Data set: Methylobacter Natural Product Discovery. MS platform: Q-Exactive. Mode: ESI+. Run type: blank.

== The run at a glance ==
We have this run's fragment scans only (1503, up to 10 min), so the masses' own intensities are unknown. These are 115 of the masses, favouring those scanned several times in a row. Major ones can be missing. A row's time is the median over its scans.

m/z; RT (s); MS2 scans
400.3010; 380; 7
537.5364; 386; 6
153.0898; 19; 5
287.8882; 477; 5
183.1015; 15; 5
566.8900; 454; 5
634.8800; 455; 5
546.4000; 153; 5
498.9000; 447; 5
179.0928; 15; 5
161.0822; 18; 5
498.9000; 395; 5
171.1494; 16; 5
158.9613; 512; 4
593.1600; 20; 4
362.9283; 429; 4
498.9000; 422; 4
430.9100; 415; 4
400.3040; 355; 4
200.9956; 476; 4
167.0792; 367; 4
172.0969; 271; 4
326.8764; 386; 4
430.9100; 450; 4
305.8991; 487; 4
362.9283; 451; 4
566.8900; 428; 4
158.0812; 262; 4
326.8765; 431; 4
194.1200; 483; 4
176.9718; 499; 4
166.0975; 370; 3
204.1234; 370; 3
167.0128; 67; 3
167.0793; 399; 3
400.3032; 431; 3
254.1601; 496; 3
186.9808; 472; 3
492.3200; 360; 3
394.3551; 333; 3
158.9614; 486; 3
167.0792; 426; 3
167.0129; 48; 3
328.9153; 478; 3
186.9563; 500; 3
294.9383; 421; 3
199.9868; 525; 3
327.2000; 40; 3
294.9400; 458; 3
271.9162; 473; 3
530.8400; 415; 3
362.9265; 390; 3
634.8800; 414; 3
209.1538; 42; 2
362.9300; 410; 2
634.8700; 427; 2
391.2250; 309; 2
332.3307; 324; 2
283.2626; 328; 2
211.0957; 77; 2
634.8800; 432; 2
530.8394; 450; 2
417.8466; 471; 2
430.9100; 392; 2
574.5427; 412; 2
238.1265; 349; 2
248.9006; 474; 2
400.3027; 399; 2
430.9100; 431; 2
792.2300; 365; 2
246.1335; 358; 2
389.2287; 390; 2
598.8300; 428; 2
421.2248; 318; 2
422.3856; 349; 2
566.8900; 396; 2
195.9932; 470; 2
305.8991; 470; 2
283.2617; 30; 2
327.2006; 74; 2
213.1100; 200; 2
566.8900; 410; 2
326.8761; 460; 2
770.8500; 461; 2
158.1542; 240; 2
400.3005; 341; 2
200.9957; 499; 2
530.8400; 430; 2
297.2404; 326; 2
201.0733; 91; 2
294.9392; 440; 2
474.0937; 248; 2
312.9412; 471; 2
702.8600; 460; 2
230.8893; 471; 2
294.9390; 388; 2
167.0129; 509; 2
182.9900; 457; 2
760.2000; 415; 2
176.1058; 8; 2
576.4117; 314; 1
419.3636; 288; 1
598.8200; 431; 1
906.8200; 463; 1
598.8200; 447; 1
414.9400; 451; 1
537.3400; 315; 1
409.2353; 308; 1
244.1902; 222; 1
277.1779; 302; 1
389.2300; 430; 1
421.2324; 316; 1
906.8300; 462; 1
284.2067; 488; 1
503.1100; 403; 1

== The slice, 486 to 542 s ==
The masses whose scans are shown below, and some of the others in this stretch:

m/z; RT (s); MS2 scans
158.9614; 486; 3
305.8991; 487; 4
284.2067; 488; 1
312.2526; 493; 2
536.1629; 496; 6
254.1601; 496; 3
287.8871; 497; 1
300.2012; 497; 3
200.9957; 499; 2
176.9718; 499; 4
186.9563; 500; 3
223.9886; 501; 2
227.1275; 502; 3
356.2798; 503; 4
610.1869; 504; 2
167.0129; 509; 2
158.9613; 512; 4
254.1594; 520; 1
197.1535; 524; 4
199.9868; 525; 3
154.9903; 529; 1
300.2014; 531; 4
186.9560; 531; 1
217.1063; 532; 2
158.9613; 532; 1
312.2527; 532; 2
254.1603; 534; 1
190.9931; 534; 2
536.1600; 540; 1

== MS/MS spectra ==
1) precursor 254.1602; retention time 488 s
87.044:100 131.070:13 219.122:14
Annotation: Likely formula C10H20O6 ([M+NH4]+, ion C10H24NO6+). (p = 0.98).
Fragment ions: m/z 87.044 C4H7O2+ | m/z 131.070 C6H11O3+ | m/z 219.122 C10H19O5+ loss of H2O + NH3
Possible structures for C10H20O6 [M+NH4]+ (probability): O=CCOCCOCCOCCOCCO: 7% | 2-[2-[2-(2-hydroxyethoxy)ethoxy]ethoxy]ethyl acetate, CC(=O)OCCOCCOCCOCCO (in silico): 3% | not listed: 90%

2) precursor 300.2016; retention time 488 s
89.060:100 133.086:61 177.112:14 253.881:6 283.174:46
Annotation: Hexaethylene glycol, OCCOCCOCCOCCOCCOCCO or a close isomer (C12H26O7, [M+NH4]+). (p = 0.93). Likely class: Organooxygen compounds.
Fragment ions: m/z 89.060 C4H9O2+ | m/z 133.086 C6H13O3+ | m/z 283.174 C12H27O7+ loss of NH3
Possible structures for C12H26O7 [M+NH4]+ (probability): Hexaethylene glycol, OCCOCCOCCOCCOCCOCCO: 47% | not listed: 53%

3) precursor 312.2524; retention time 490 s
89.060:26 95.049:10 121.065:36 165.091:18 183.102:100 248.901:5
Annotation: [M+NH4]+ of C18H30O3; a weak lead is NP-40, CC(C)(C)CC(C)(C)c1ccc(OCCOCCO)cc1 or something close to it. (p = 0.51).
Fragment ions: m/z 95.049 C6H7O+ | m/z 121.065 C8H9O+ | m/z 165.091 C10H13O2+ | m/z 183.102 C10H15O3+ loss of C8H19N
Possible structures for C18H30O3 [M+NH4]+ (probability): NP-40, CC(C)(C)CC(C)(C)c1ccc(OCCOCCO)cc1: 43% | not listed: 57%

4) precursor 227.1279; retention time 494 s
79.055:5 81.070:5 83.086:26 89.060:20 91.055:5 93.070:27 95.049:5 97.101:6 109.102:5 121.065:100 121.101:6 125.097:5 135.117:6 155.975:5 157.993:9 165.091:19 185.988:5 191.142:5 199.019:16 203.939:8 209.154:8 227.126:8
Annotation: Likely formula C12H18O4 ([M+H]+, ion C12H19O4+). (p = 0.78).
Fragment ions: m/z 79.055 C6H7+ loss of C6H12O4 | m/z 81.070 C6H9+ loss of C6H10O4 | m/z 83.086 C6H11+ loss of C6H8O4 | m/z 89.060 C4H9O2+ loss of C8H10O2 | m/z 91.055 C7H7+ loss of C5H12O4 | m/z 93.070 C7H9+ loss of C5H10O4 | m/z 95.049 C6H7O+ loss of C6H12O3 | m/z 97.101 C7H13+ loss of C5H6O4 | m/z 109.102 C8H13+ loss of C4H6O4 | m/z 121.065 C8H9O+ loss of C4H10O3 | m/z 121.101 C9H13+ loss of C3H6O4 | m/z 125.097 C8H13O+ loss of C4H6O3 | m/z 135.117 C10H15+ loss of C2H4O4 | m/z 165.091 C10H13O2+ loss of C2H6O2 | m/z 227.126 C12H19O4+ precursor
Possible structures for C12H18O4 [M+H]+ (probability): 2-[2-(2-phenoxyethoxy)ethoxy]ethanol, OCCOCCOCCOc1ccccc1: 27% | not listed: 73%

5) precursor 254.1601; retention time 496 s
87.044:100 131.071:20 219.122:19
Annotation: Likely formula C10H20O6 ([M+NH4]+, ion C10H24NO6+). (p = 0.96).
Fragment ions: m/z 87.044 C4H7O2+ | m/z 131.071 C6H11O3+ | m/z 219.122 C10H19O5+ loss of H2O + NH3
Possible structures for C10H20O6 [M+NH4]+ (probability): O=CCOCCOCCOCCOCCO: 7% | 2-[2-[2-(2-hydroxyethoxy)ethoxy]ethoxy]ethyl acetate, CC(=O)OCCOCCOCCOCCO (in silico): 3% | not listed: 90%

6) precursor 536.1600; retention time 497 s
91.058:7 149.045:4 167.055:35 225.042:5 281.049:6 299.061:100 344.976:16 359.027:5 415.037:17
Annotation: Reads as siloxane background ion. (p = 0.95)

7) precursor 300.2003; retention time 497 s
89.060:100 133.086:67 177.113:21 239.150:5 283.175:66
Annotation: Hexaethylene glycol, OCCOCCOCCOCCOCCOCCO or a close isomer (C12H26O7, [M+NH4]+). (p = 0.94). Likely class: Organooxygen compounds.
Fragment ions: m/z 89.060 C4H9O2+ | m/z 133.086 C6H13O3+ | m/z 239.150 C10H23O6+ loss of C2H7NO | m/z 283.175 C12H27O7+ loss of NH3
Possible structures for C12H26O7 [M+NH4]+ (probability): Hexaethylene glycol, OCCOCCOCCOCCOCCOCCO: 47% | not listed: 53%

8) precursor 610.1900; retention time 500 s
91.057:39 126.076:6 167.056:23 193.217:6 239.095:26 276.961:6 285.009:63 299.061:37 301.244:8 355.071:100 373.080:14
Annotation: Reads as siloxane background ion. (p = 0.95)

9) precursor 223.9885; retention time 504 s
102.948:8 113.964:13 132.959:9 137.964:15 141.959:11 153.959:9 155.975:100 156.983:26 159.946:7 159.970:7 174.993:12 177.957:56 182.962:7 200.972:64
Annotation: Reads as inorganic or metal-containing ion. (p = 0.80)

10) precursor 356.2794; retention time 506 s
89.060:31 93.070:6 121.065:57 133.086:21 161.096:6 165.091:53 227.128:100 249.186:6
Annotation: [M+NH4]+ of C20H34O4; a weak lead is CC(C)(C)CC(C)(C)c1ccc(OCCOCCOCCO)cc1 or something close to it. (p = 0.52).
Fragment ions: m/z 93.070 C7H9+ | m/z 121.065 C8H9O+ | m/z 161.096 C11H13O+ | m/z 165.091 C10H13O2+ | m/z 227.128 C12H19O4+ loss of C8H19N
Possible structures for C20H34O4 [M+NH4]+ (probability): CC(C)(C)CC(C)(C)c1ccc(OCCOCCOCCO)cc1: 37% | CCCCCC(C)(C)c1ccc(OCCOCCOCCO)cc1: 6% | not listed: 57%

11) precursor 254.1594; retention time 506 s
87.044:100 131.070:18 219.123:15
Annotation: Likely formula C10H20O6 ([M+NH4]+, ion C10H24NO6+). (p = 0.98).
Fragment ions: m/z 87.044 C4H7O2+ | m/z 131.070 C6H11O3+ | m/z 219.123 C10H19O5+ loss of H2O + NH3
Possible structures for C10H20O6 [M+NH4]+ (probability): O=CCOCCOCCOCCOCCO: 7% | 2-[2-[2-(2-hydroxyethoxy)ethoxy]ethoxy]ethyl acetate, CC(=O)OCCOCCOCCOCCO (in silico): 3% | not listed: 90%

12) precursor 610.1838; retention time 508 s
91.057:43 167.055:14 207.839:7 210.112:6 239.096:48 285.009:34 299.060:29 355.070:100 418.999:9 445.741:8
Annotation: Reads as siloxane background ion. (p = 0.95)

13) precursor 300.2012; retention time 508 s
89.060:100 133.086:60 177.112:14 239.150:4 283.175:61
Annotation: Hexaethylene glycol, OCCOCCOCCOCCOCCOCCO or a close isomer (C12H26O7, [M+NH4]+). (p = 0.94). Likely class: Organooxygen compounds.
Fragment ions: m/z 89.060 C4H9O2+ | m/z 133.086 C6H13O3+ | m/z 239.150 C10H23O6+ loss of C2H7NO | m/z 283.175 C12H27O7+ loss of NH3
Possible structures for C12H26O7 [M+NH4]+ (probability): Hexaethylene glycol, OCCOCCOCCOCCOCCOCCO: 47% | not listed: 53%

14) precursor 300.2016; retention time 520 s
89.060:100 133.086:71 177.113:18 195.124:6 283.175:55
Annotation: Hexaethylene glycol, OCCOCCOCCOCCOCCOCCO or a close isomer (C12H26O7, [M+NH4]+). (p = 0.94). Likely class: Organooxygen compounds.
Fragment ions: m/z 89.060 C4H9O2+ | m/z 133.086 C6H13O3+ | m/z 195.124 C8H19O5+ loss of C4H11NO2 | m/z 283.175 C12H27O7+ loss of NH3
Possible structures for C12H26O7 [M+NH4]+ (probability): Hexaethylene glycol, OCCOCCOCCOCCOCCOCCO: 47% | not listed: 53%

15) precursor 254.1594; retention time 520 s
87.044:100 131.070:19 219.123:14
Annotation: Likely formula C10H20O6 ([M+NH4]+, ion C10H24NO6+). (p = 0.97).
Fragment ions: m/z 87.044 C4H7O2+ | m/z 131.070 C6H11O3+ | m/z 219.123 C10H19O5+ loss of H2O + NH3
Possible structures for C10H20O6 [M+NH4]+ (probability): O=CCOCCOCCOCCOCCO: 7% | 2-[2-[2-(2-hydroxyethoxy)ethoxy]ethoxy]ethyl acetate, CC(=O)OCCOCCOCCOCCO (in silico): 3% | not listed: 90%

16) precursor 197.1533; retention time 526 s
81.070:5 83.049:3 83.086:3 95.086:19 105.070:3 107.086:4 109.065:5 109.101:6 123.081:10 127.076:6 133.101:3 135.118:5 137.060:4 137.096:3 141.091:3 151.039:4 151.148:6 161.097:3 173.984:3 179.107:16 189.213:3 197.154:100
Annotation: Likely formula C12H20O2 ([M+H]+, ion C12H21O2+). (p = 0.78).
Fragment ions: m/z 81.070 C6H9+ loss of C6H12O2 | m/z 83.049 C5H7O+ loss of C7H14O | m/z 83.086 C6H11+ loss of C6H10O2 | m/z 95.086 C7H11+ loss of C5H10O2 | m/z 105.070 C8H9+ | m/z 107.086 C8H11+ loss of C4H10O2 | m/z 109.065 C7H9O+ loss of C5H12O | m/z 109.101 C8H13+ loss of C4H8O2 | m/z 123.081 C8H11O+ loss of C4H10O | m/z 127.076 C7H11O2+ loss of C5H10 | m/z 133.101 C10H13+ | m/z 135.118 C10H15+ loss of C2H6O2 | m/z 137.096 C9H13O+ loss of C3H8O | m/z 141.091 C8H13O2+ loss of C4H8 | m/z 151.148 C11H19+ loss of CH2O2 | m/z 197.154 C12H21O2+ precursor

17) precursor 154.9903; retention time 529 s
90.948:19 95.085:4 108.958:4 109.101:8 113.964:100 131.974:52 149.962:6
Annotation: Likely iron adduct ion: FeC4H7N2O+. (p = 0.92)

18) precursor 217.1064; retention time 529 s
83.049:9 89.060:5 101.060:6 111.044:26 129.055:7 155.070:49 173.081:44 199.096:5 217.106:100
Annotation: [M+H]+ of C10H16O5; a weak lead is Lactone G (AA-DEG), O=C1CCCCC(=O)OCCOCCO1 or something close to it. (p = 0.62).
Fragment ions: m/z 83.049 C5H7O+ loss of C5H10O4 | m/z 89.060 C4H9O2+ loss of C6H8O3 | m/z 101.060 C5H9O2+ loss of C5H8O3 | m/z 111.044 C6H7O2+ loss of C4H10O3 | m/z 129.055 C6H9O3+ loss of C4H8O2 | m/z 155.070 C8H11O3+ loss of C2H6O2 | m/z 173.081 C8H13O4+ loss of C2H4O | m/z 199.096 C10H15O4+ loss of H2O | m/z 217.106 C10H17O5+ precursor
Possible structures for C10H16O5 [M+H]+ (probability): Lactone G (AA-DEG), O=C1CCCCC(=O)OCCOCCO1: 31% | not listed: 69%

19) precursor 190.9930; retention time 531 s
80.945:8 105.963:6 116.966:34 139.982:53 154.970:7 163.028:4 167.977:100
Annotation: Reads as inorganic or metal-containing ion. (p = 0.80)

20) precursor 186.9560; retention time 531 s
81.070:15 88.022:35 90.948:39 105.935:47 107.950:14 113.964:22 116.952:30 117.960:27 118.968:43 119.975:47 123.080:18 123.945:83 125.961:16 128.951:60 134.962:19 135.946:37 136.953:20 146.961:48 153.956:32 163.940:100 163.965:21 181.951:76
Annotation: Reads as inorganic or metal-containing ion. (p = 0.80)

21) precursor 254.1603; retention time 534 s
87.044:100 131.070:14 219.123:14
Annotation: Likely formula C10H20O6 ([M+NH4]+, ion C10H24NO6+). (p = 0.97).
Fragment ions: m/z 87.044 C4H7O2+ | m/z 131.070 C6H11O3+ | m/z 219.123 C10H19O5+ loss of H2O + NH3
Possible structures for C10H20O6 [M+NH4]+ (probability): O=CCOCCOCCOCCOCCO: 7% | 2-[2-[2-(2-hydroxyethoxy)ethoxy]ethoxy]ethyl acetate, CC(=O)OCCOCCOCCOCCO (in silico): 3% | not listed: 90%

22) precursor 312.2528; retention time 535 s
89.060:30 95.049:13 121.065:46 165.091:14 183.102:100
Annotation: [M+NH4]+ of C18H30O3; a weak lead is NP-40, CC(C)(C)CC(C)(C)c1ccc(OCCOCCO)cc1 or something close to it. (p = 0.51).
Fragment ions: m/z 95.049 C6H7O+ | m/z 121.065 C8H9O+ | m/z 165.091 C10H13O2+ | m/z 183.102 C10H15O3+ loss of C8H19N
Possible structures for C18H30O3 [M+NH4]+ (probability): NP-40, CC(C)(C)CC(C)(C)c1ccc(OCCOCCO)cc1: 44% | not listed: 56%

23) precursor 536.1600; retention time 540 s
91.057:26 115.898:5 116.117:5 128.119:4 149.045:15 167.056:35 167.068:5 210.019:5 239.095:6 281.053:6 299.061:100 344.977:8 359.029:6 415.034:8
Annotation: Reads as siloxane background ion. (p = 0.95)

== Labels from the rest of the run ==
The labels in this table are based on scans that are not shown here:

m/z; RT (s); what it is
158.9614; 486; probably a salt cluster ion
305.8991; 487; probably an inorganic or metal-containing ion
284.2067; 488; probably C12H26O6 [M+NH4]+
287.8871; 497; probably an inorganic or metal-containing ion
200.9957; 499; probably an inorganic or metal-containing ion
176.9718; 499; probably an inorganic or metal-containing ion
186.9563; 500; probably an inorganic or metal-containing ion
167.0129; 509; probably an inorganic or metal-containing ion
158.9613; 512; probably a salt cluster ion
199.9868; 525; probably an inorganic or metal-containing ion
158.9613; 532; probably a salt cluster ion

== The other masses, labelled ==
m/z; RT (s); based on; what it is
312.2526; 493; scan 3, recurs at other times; tentatively NP-40 or an isomer, C18H30O3 [M+NH4]+, usually a lab contaminant (perhaps background, or a peak's tail)
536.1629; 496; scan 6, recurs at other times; probably a siloxane background ion (perhaps background, or a peak's tail)
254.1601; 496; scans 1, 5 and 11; probably C10H20O6 [M+NH4]+
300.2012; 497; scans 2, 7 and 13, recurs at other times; Hexaethylene glycol or an isomer, C12H26O7 [M+NH4]+, usually a lab contaminant (perhaps background, or a peak's tail)
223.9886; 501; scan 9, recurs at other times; probably an inorganic or metal-containing ion (perhaps background, or a peak's tail)
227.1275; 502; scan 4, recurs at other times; probably C12H18O4 [M+H]+ (perhaps background, or a peak's tail)
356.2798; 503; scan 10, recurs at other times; tentatively CC(C)(C)CC(C)(C)c1ccc(OCCOCCOCCO)cc1 or an isomer, C20H34O4 [M+NH4]+, usually a lab contaminant (perhaps background, or a peak's tail)
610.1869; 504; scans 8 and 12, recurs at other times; probably a siloxane background ion (perhaps background, or a peak's tail)
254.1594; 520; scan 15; probably C10H20O6 [M+NH4]+
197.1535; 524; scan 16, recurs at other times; probably C12H20O2 [M+H]+ (perhaps background, or a peak's tail)
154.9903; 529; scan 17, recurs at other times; probably an iron adduct ion (perhaps background, or a peak's tail)
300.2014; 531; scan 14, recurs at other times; Hexaethylene glycol or an isomer, C12H26O7 [M+NH4]+, usually a lab contaminant (perhaps background, or a peak's tail)
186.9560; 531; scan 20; probably an inorganic or metal-containing ion
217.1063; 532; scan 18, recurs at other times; tentatively Lactone G (AA-DEG) or an isomer, C10H16O5 [M+H]+, usually a lab contaminant (perhaps background, or a peak's tail)
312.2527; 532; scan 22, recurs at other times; tentatively NP-40 or an isomer, C18H30O3 [M+NH4]+, usually a lab contaminant (perhaps background, or a peak's tail)
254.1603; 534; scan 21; probably C10H20O6 [M+NH4]+
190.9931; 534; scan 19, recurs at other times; probably an inorganic or metal-containing ion (perhaps background, or a peak's tail)
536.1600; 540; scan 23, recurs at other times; probably a siloxane background ion (perhaps background, or a peak's tail)